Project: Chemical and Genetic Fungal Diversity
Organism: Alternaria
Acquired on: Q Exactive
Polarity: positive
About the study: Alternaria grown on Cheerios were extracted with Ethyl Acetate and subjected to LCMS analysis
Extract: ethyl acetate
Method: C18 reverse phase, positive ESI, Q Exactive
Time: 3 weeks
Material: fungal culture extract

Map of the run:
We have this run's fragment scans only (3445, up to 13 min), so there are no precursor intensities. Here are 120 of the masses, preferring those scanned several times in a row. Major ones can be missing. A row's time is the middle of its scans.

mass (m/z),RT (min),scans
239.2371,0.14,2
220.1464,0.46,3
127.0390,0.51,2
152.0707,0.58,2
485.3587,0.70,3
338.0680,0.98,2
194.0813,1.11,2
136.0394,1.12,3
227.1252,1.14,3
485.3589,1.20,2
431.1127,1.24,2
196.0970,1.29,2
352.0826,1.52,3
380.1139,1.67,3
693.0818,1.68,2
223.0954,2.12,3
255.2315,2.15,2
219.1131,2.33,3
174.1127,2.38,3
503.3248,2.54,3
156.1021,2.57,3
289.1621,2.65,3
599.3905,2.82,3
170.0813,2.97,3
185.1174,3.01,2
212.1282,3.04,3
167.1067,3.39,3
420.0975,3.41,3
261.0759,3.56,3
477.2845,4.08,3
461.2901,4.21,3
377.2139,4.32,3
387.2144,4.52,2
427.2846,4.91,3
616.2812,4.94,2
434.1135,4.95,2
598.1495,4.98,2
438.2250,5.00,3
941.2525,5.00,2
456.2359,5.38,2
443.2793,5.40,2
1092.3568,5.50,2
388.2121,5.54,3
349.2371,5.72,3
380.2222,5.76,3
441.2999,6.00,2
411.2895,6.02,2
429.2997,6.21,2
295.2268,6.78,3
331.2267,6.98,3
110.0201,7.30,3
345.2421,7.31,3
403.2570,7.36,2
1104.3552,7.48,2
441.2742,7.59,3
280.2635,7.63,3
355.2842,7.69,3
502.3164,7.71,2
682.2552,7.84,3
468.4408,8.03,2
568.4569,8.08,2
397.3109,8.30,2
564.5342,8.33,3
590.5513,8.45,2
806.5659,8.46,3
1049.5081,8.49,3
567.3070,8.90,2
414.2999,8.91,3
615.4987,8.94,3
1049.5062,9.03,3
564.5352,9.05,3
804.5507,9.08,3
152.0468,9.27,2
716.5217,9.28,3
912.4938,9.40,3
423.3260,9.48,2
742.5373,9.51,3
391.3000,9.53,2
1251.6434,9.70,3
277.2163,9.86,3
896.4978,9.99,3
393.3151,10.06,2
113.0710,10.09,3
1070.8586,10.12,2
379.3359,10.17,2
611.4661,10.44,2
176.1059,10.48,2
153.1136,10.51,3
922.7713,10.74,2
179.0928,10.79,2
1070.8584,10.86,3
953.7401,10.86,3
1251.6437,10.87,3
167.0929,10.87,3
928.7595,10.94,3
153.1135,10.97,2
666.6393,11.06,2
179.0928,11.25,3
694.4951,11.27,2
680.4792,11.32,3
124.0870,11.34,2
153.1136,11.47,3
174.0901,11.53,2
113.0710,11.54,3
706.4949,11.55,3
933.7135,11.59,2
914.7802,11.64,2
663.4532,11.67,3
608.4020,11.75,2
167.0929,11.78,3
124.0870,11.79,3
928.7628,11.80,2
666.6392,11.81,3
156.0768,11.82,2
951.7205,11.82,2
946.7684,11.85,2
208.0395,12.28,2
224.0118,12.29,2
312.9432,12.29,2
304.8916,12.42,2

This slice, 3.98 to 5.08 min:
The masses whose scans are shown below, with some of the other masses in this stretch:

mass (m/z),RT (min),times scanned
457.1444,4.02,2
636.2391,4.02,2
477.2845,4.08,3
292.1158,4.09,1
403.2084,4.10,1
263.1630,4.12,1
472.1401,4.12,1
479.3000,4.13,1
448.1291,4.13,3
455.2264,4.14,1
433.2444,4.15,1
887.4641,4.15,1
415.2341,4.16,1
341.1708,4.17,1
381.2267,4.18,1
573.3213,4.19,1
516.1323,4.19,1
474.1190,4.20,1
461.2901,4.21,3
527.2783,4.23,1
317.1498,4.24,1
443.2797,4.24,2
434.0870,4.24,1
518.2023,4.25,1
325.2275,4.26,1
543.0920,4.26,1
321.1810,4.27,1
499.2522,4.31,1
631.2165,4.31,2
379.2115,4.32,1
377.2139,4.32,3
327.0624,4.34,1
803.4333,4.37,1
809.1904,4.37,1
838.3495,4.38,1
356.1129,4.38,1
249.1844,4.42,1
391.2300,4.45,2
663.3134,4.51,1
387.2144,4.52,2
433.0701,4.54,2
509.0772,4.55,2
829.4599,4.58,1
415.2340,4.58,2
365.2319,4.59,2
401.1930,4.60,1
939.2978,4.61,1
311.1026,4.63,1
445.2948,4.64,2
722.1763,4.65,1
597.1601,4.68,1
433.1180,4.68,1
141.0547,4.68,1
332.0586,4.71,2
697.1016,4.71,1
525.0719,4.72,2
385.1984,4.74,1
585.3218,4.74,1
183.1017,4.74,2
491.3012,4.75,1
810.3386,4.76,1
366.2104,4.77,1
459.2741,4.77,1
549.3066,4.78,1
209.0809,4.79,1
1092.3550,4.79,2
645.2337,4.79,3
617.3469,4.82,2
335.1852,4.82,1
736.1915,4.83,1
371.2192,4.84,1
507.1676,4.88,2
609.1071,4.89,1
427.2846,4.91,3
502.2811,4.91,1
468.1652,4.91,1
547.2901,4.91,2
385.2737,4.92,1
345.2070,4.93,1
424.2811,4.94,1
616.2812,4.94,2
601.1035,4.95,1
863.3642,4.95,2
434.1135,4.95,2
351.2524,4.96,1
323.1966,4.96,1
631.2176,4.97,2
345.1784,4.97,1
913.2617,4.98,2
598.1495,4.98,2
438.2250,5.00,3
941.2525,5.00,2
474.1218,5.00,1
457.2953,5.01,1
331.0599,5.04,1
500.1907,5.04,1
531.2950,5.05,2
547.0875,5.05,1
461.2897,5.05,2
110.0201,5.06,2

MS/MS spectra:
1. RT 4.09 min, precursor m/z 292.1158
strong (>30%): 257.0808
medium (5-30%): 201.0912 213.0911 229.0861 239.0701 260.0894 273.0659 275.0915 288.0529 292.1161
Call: The ion is C13H19NNaO5+. A better scan would help confirm this.

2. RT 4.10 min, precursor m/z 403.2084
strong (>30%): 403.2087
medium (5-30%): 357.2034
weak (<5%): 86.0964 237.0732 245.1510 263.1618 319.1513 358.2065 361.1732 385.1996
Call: C21H32NaO6+; most likely C21H32O6 as [M+Na]+. No structure assigned.
Peak assignments: 403.2087 = C21H32NaO6+ (precursor) | 385.1996 = C21H30NaO5+ | 357.2034 = C20H30NaO4+ | 319.1513 = C16H24NaO5+ | 263.1618 = C14H24NaO3+ | 245.1510 = C14H22NaO2+ | 237.0732 = C10H14NaO5+

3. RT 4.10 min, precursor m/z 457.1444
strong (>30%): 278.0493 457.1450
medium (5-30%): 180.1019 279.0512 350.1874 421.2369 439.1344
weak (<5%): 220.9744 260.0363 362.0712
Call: Losses from the precursor: H2O to 439.1344. No confident formula. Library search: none.

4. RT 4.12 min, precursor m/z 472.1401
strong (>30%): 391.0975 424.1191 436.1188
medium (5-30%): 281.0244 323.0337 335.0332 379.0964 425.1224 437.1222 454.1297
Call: Losses from the precursor: H2O to 454.1297, 2 H2O to 436.1188. No confident formula. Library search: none.

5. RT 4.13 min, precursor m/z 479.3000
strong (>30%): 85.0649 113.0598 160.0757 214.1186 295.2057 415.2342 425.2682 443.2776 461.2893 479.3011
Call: Losses from the precursor: H2O to 461.2893, 3 H2O to 425.2682. Small ions: 113.0598 C6H9O2+, 85.0649 C5H9O+. No confident formula. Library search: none.

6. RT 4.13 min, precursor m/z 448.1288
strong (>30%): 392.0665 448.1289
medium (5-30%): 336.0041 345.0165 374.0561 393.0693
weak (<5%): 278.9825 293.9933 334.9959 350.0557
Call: Reads as metal adduct ion.

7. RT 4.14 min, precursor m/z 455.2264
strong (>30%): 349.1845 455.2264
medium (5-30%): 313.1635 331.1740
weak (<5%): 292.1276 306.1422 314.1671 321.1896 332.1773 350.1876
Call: Tentatively CC(C)CC1NC(=O)C(C)N(C)C(=O)CNC(=O)C(C(O)c2ccccc2)N(C)C1=O or a related isomer (C22H32N4O5, [M+Na]+).
Peak assignments: 455.2264 = C22H32N4NaO5+ (precursor) | 349.1845 = C15H26N4NaO4+ | 331.1740 = C15H24N4NaO3+ | 321.1896 = C14H26N4NaO3+ | 313.1635 = C15H22N4NaO2+ | 306.1422 = C13H21N3NaO4+

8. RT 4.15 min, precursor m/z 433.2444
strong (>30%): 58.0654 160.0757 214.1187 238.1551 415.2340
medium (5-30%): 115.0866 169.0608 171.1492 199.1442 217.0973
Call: Elutes with scan 7, and together they fit one molecule, C22H32N4O5, as [M+Na]+ there and [M+H]+ here. Tentatively CC(C)CC1NC(=O)C(C)N(C)C(=O)CNC(=O)C(C(O)c2ccccc2)N(C)C1=O or a related isomer (C22H32N4O5, [M+H]+). Likely class: Carboxylic acids and derivatives.
Peak assignments: 415.2340 = C22H31N4O4+ | 238.1551 = C12H20N3O2+ | 217.0973 = C12H13N2O2+ | 214.1187 = C9H16N3O3+ | 199.1442 = C10H19N2O2+ | 171.1492 = C9H19N2O+ | 169.0608 = C7H9N2O3+ | 160.0757 = C10H10NO+ | 115.0866 = C5H11N2O+ | 58.0654 = C3H8N+

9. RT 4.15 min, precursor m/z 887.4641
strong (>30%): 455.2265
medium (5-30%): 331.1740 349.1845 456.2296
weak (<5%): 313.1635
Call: Appears at about the same time as scan 7, and the two masses fit one molecule, C22H32N4O5, as [M+Na]+ there and [2M+Na]+ here. Tentatively CC(C)CC1NC(=O)C(C)N(C)C(=O)CNC(=O)C(C(O)c2ccccc2)N(C)C1=O or a related isomer (C22H32N4O5, [2M+Na]+). Another ion of the same compound would help confirm this.
Peak assignments: 331.1740 = C15H24N4NaO3+ | 313.1635 = C15H22N4NaO2+

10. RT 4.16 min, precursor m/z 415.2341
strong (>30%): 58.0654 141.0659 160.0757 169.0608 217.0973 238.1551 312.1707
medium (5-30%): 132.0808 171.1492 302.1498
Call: Tentatively Tentoxin, CC(C)CC1NC(=O)C(C)N(C)C(=O)CNC(=O)C(=Cc2ccccc2)N(C)C1=O or a related isomer (C22H30N4O4, [M+H]+). Likely class: Carboxylic acids and derivatives.
Peak assignments: 312.1707 = C18H22N3O2+ | 302.1498 = C16H20N3O3+ | 238.1551 = C12H20N3O2+ | 217.0973 = C12H13N2O2+ | 171.1492 = C9H19N2O+ | 169.0608 = C7H9N2O3+ | 160.0757 = C10H10NO+ | 141.0659 = C6H9N2O2+ | 132.0808 = C9H10N+ | 58.0654 = C3H8N+

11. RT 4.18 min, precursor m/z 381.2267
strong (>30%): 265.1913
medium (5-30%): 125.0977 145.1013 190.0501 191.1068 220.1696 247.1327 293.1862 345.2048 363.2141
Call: Elutes with scan 2, and the two masses fit one molecule, C21H32O6, as [M+Na]+ there and [M+H]+ here. That would make the ion C21H33O6+.

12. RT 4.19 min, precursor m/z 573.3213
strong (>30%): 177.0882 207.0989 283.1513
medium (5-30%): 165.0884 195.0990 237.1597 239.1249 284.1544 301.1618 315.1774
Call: Tentative composition C36H45O6+. Another ion of the same compound would help confirm this. Much of the strong signal is not assigned to this ion.

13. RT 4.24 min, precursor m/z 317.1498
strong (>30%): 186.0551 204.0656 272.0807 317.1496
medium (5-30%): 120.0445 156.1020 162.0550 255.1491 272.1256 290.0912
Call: C17H21N2O4+; most likely C17H20N2O4 as [M+H]+. No structure assigned.
Peak assignments: 317.1496 = C17H21N2O4+ (precursor) | 255.1491 = C16H19N2O+ | 204.0656 = C11H10NO3+ | 186.0551 = C11H8NO2+ | 162.0550 = C9H8NO2+ | 156.1020 = C8H14NO2+ | 120.0445 = C7H6NO+

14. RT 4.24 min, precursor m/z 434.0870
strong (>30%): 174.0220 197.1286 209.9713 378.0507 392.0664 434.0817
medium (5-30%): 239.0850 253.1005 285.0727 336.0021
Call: No confident formula. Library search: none.

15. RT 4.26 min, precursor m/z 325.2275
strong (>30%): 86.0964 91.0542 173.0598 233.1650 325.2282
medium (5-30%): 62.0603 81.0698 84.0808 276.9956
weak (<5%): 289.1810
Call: [M]+ of C21H29N2O, probably Denatonium, CC[N+](CC)(CC(=O)Nc1c(C)cccc1C)Cc1ccccc1. Likely class: Carboxylic acids and derivatives.
Chance of each structure for C21H29N2O [M]+: Denatonium, CC[N+](CC)(CC(=O)Nc1c(C)cccc1C)Cc1ccccc1, p=85% | something else, p=15%
Peak assignments: 325.2282 = C21H29N2O+ (precursor) | 233.1650 = C14H21N2O+ | 91.0542 = C7H7+ benzyl/tropylium | 86.0964 = C5H12N+ | 84.0808 = C5H10N+ | 81.0698 = C6H9+ | 62.0603 = C2H8NO+

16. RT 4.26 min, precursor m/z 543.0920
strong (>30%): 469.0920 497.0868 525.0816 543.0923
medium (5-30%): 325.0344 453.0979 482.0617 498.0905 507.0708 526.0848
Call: C29H19O11+; most likely C29H18O11 as [M+H]+. No structure assigned.
Peak assignments: 543.0923 = C29H19O11+ (precursor) | 525.0816 = C29H17O10+ | 507.0708 = C29H15O9+ | 497.0868 = C28H17O9+ | 469.0920 = C27H17O8+ | 453.0979 = C27H17O7+ | 325.0344 = C17H9O7+

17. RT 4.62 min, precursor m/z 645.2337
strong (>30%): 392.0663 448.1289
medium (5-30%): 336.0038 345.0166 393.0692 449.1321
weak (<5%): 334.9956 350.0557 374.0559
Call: Tentative composition C33H39O13+. The selected precursor is its M+2 isotope peak.

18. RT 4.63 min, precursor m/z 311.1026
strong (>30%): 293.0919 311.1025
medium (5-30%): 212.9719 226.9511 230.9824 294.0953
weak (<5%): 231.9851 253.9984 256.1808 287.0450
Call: Losses from the precursor: H2O to 293.0919. Ranked ion formulas (unconfirmed): C17H15N2O4+, score 0.85. Top candidate: [M+H]+ of C17H14N2O4. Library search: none.

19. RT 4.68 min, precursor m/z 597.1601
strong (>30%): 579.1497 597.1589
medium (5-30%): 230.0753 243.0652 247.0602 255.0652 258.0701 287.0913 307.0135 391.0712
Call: C30H29O13+; most likely C30H28O13 as [M+H]+. No structure assigned.
Peak assignments: 597.1589 = C30H29O13+ (precursor) | 579.1497 = C30H27O12+ | 287.0913 = C16H15O5+ | 255.0652 = C15H11O4+ | 247.0602 = C13H11O5+ | 243.0652 = C14H11O4+

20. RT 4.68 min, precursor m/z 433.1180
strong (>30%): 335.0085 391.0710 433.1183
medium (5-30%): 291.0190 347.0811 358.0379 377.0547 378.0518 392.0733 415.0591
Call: Losses from the precursor: C3H6 to 391.0710, C4H8 to 377.0547. Ranked ion formulas (unconfirmed): C27H17N2O4+, score 0.67; C19H21N4O6S+, score 0.30. Top candidate: [M+H]+ of C27H16N2O4. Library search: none.

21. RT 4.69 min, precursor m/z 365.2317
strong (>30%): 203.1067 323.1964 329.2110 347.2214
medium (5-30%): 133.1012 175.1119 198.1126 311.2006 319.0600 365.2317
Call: C21H33O5+; most likely C21H32O5 as [M+H]+. No structure assigned.
Peak assignments: 365.2317 = C21H33O5+ (precursor) | 347.2214 = C21H31O4+ | 329.2110 = C21H29O3+ | 311.2006 = C21H27O2+ | 203.1067 = C13H15O2+ | 175.1119 = C12H15O+ | 133.1012 = C10H13+

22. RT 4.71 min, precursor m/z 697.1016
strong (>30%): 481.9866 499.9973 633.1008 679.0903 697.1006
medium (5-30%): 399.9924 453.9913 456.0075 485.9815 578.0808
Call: Losses from the precursor: H2O to 679.0903. No confident formula. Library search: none.

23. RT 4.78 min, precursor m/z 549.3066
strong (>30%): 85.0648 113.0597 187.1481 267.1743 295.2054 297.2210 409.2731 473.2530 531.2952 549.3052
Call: C30H45O9+; most likely C30H44O9 as [M+H]+. No structure assigned. Likely class: Steroids and steroid derivatives.
Peak assignments: 549.3052 = C30H45O9+ (precursor) | 531.2952 = C30H43O8+ | 473.2530 = C27H37O7+ | 409.2731 = C27H37O3+ | 297.2210 = C21H29O+ | 295.2054 = C21H27O+ | 267.1743 = C19H23O+ | 187.1481 = C14H19+ | 113.0597 = C6H9O2+ | 85.0648 = C5H9O+

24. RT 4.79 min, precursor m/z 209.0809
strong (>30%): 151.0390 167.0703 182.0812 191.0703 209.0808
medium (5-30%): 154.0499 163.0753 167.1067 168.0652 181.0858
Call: The ion is C11H13O4+. A better scan would help confirm this.
Peak assignments: 209.0808 = C11H13O4+ (precursor) | 191.0703 = C11H11O3+ | 181.0858 = C10H13O3+ | 167.0703 = C9H11O3+ | 163.0753 = C10H11O2+ | 151.0390 = C8H7O3+

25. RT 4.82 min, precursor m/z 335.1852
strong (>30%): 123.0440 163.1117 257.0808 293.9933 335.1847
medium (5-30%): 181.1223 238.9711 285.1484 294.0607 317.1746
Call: C19H27O5+; most likely C19H26O5 as [M+H]+. No structure assigned.
Peak assignments: 335.1847 = C19H27O5+ (precursor) | 317.1746 = C19H25O4+ | 285.1484 = C18H21O3+ | 181.1223 = C11H17O2+ | 163.1117 = C11H15O+ | 123.0440 = C7H7O2+

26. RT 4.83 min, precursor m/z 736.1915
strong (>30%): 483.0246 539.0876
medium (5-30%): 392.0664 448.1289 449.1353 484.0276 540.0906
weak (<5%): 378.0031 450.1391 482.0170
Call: No confident formula. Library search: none.

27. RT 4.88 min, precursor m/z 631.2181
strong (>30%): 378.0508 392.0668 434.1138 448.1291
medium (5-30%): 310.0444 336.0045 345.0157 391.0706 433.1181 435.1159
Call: No confident formula. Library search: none.

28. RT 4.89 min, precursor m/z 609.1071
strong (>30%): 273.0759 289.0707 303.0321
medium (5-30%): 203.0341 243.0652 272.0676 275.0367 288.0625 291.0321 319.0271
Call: C30H25O12S+; most likely C30H24O12S as [M+H]+. No structure assigned.
Peak assignments: 319.0271 = C15H11O6S+ | 303.0321 = C15H11O5S+ | 291.0321 = C14H11O5S+ | 289.0707 = C15H13O6+ | 275.0367 = C14H11O4S+ | 273.0759 = C15H13O5+ | 272.0676 = C15H12O5+• | 243.0652 = C14H11O4+ | 203.0341 = C11H7O4+

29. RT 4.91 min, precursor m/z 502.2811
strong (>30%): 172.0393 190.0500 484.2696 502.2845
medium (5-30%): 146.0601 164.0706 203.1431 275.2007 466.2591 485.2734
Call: C28H40NO7+; most likely C28H39NO7 as [M+H]+. No structure assigned.
Peak assignments: 502.2845 = C28H40NO7+ (precursor) | 484.2696 = C28H38NO6+ | 466.2591 = C28H36NO5+ | 275.2007 = C18H27O2+ | 203.1431 = C14H19O+ | 190.0500 = C10H8NO3+ | 172.0393 = C10H6NO2+ | 164.0706 = C9H10NO2+ | 146.0601 = C9H8NO+

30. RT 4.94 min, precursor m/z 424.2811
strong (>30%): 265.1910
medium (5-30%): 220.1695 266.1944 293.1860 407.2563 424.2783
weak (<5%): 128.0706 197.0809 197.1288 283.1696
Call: C22H38N3O5+; most likely C22H37N3O5 as [M+H]+. No structure assigned. Likely class: Carboxylic acids and derivatives.
Peak assignments: 424.2783 = C22H38N3O5+ (precursor) | 293.1860 = C16H25N2O3+ | 283.1696 = C19H23O2+ | 265.1910 = C15H25N2O2+ | 220.1695 = C14H22NO+ | 128.0706 = C6H10NO2+

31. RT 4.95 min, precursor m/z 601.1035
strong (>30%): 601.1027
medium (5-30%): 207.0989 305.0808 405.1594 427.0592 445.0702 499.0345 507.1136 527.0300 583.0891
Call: No confident formula. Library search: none.

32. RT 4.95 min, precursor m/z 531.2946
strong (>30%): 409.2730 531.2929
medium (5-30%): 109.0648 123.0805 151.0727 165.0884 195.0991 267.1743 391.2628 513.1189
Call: Tentative composition C30H43O8+.
Peak assignments: 531.2929 = C30H43O8+ (precursor) | 409.2730 = C27H37O3+ | 391.2628 = C27H35O2+ | 267.1743 = C19H23O+ | 123.0805 = C8H11O+ | 109.0648 = C7H9O+

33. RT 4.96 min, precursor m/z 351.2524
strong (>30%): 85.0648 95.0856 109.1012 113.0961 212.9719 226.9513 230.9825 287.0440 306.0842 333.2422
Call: C21H35O4+; most likely C21H34O4 as [M+H]+. No structure assigned.
Peak assignments: 333.2422 = C21H33O3+ | 113.0961 = C7H13O+ | 109.1012 = C8H13+ | 95.0856 = C7H11+ | 85.0648 = C5H9O+

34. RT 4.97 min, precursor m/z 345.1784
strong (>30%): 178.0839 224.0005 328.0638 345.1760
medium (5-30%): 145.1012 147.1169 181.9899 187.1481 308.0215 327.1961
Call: Small ions: 147.1169 C11H15+, 145.1012 C11H13+. No confident formula. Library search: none.

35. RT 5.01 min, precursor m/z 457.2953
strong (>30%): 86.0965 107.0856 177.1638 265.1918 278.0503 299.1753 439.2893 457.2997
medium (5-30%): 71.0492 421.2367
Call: Small ions: 107.0856 C8H11+, 86.0965 C5H12N+, 71.0492 C4H7O+. Possible markers: 86.0965 (leucine or isoleucine immonium). No confident formula. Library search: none.

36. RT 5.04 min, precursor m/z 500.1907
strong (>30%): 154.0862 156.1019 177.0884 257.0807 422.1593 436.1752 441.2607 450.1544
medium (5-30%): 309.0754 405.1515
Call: C26H30NO9+; most likely C26H29NO9 as [M+H]+. No structure assigned.
Peak assignments: 450.1544 = C25H24NO7+ | 436.1752 = C25H26NO6+ | 422.1593 = C24H24NO6+ | 309.0754 = C18H13O5+ | 257.0807 = C15H13O4+ | 156.1019 = C8H14NO2+ | 154.0862 = C8H12NO2+

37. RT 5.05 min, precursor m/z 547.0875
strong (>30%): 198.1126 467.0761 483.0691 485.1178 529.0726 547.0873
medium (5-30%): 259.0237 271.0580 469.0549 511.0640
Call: C28H19O12+; most likely C28H18O12 as [M+H]+. No structure assigned.

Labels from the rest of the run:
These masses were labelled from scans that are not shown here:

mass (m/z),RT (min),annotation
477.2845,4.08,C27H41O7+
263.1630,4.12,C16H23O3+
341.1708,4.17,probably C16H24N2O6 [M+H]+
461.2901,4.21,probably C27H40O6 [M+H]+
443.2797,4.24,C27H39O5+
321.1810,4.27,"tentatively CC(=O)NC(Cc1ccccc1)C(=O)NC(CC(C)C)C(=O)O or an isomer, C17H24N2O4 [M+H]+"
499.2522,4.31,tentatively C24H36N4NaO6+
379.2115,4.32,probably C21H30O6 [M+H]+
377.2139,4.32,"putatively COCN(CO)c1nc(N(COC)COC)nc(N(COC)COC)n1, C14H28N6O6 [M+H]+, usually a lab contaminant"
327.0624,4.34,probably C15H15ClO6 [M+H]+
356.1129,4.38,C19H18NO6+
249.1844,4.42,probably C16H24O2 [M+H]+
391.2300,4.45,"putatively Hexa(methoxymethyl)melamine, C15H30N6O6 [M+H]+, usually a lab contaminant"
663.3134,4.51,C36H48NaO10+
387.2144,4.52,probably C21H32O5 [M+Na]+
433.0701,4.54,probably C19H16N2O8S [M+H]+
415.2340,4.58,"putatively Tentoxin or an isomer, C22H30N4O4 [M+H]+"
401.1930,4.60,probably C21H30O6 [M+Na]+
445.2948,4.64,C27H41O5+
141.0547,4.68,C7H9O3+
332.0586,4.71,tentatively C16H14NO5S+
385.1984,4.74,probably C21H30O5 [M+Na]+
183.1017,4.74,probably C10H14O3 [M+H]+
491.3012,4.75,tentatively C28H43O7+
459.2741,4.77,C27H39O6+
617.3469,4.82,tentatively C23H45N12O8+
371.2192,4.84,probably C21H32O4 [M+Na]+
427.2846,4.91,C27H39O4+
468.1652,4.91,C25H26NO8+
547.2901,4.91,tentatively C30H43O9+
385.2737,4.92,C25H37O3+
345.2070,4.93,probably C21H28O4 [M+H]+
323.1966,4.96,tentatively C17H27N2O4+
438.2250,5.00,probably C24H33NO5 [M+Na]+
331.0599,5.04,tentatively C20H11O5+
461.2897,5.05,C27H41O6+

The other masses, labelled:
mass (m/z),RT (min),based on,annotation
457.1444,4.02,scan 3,unknown
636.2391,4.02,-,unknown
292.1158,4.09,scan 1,probably C13H19NNaO5+
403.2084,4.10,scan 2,probably C21H32O6 [M+Na]+
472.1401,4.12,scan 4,unknown
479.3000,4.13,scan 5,unknown
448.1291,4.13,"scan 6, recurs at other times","probably a metal adduct ion (perhaps background, or a peak's tail)"
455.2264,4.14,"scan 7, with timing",probably [M+Na]+ of the molecule that gives 433.2444 (C22H32N4O5)
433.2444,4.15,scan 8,"tentatively CC(C)CC1NC(=O)C(C)N(C)C(=O)CNC(=O)C(C(O)c2ccccc2)N(C)C1=O or an isomer, C22H32N4O5 [M+H]+"
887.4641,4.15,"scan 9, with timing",probably [2M+Na]+ of the molecule that gives 433.2444 (C22H32N4O5)
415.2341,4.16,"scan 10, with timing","tentatively Tentoxin or an isomer, C22H30N4O4 [M+H]+, though it may just be [M+H-H2O]+ of the molecule that gives 433.2444 (C22H32N4O5)"
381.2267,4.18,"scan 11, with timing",probably [M+H]+ of the molecule that gives 403.2084 (C21H32O6)
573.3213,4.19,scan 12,tentatively C36H45O6+ (the spectrum may be mixed)
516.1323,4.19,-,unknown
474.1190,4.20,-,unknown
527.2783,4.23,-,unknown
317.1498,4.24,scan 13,probably C17H20N2O4 [M+H]+
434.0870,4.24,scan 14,unknown
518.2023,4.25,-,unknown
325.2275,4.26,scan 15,"likely Denatonium, C21H29N2O [M]+, usually a lab contaminant"
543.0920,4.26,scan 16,probably C29H18O11 [M+H]+
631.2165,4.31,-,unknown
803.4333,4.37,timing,"probably [2M+Na]+ of the molecule that gives 391.2300 (putatively Hexa(methoxymethyl)melamine), usually a lab contaminant"
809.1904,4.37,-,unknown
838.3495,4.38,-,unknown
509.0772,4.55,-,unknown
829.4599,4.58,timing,probably [2M+H]+ of the molecule that gives 415.2340 (putatively Tentoxin or an isomer)
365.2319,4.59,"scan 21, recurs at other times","probably C21H32O5 [M+H]+ (perhaps background, or a peak's tail)"
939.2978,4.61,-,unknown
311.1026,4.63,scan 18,unknown
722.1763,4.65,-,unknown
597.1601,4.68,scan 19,probably C30H28O13 [M+H]+
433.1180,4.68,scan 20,unknown
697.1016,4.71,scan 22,unknown
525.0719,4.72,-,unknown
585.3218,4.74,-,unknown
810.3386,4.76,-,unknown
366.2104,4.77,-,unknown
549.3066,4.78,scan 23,probably C30H44O9 [M+H]+
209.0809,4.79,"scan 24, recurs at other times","probably C11H13O4+ (perhaps background, or a peak's tail)"
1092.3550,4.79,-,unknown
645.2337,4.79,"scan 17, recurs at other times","perhaps an isotope peak of C33H39O13+ (perhaps background, or a peak's tail)"
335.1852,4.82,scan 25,probably C19H26O5 [M+H]+
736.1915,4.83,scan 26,unknown
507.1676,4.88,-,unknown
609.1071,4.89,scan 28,probably C30H24O12S [M+H]+
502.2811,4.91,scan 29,probably C28H39NO7 [M+H]+
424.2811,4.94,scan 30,probably C22H37N3O5 [M+H]+
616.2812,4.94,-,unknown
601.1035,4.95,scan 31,unknown
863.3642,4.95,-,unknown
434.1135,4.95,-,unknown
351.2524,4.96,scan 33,probably C21H34O4 [M+H]+
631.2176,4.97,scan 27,unknown
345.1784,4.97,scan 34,unknown
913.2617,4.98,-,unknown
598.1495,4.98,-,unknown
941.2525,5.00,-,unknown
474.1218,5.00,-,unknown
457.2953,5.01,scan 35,unknown
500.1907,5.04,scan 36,probably C26H29NO9 [M+H]+
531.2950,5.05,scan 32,tentatively C30H43O8+
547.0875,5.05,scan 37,probably C28H18O12 [M+H]+
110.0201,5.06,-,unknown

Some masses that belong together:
- At 4.10 min, 2 masses probably come from one molecule, C21H32O6: 403.2084 [M+Na]+ and 381.2267 [M+H]+.
- At 4.15 min, 3 masses probably come from one molecule, tentatively CC(C)CC1NC(=O)C(C)N(C)C(=O)CNC(=O)C(C(O)c2ccccc2)N(C)C1=O or an isomer (C22H32N4O5): 433.2444 [M+H]+, 455.2264 [M+Na]+ and 887.4641 [2M+Na]+.
- At 4.45 min, 2 masses probably come from one molecule, putatively Hexa(methoxymethyl)melamine (C15H30N6O6), usually a lab contaminant: 391.2300 [M+H]+ and 803.4333 [2M+Na]+.
- At 4.58 min, 2 masses probably come from one molecule, putatively Tentoxin or an isomer (C22H30N4O4): 415.2340 [M+H]+ and 829.4599 [2M+H]+.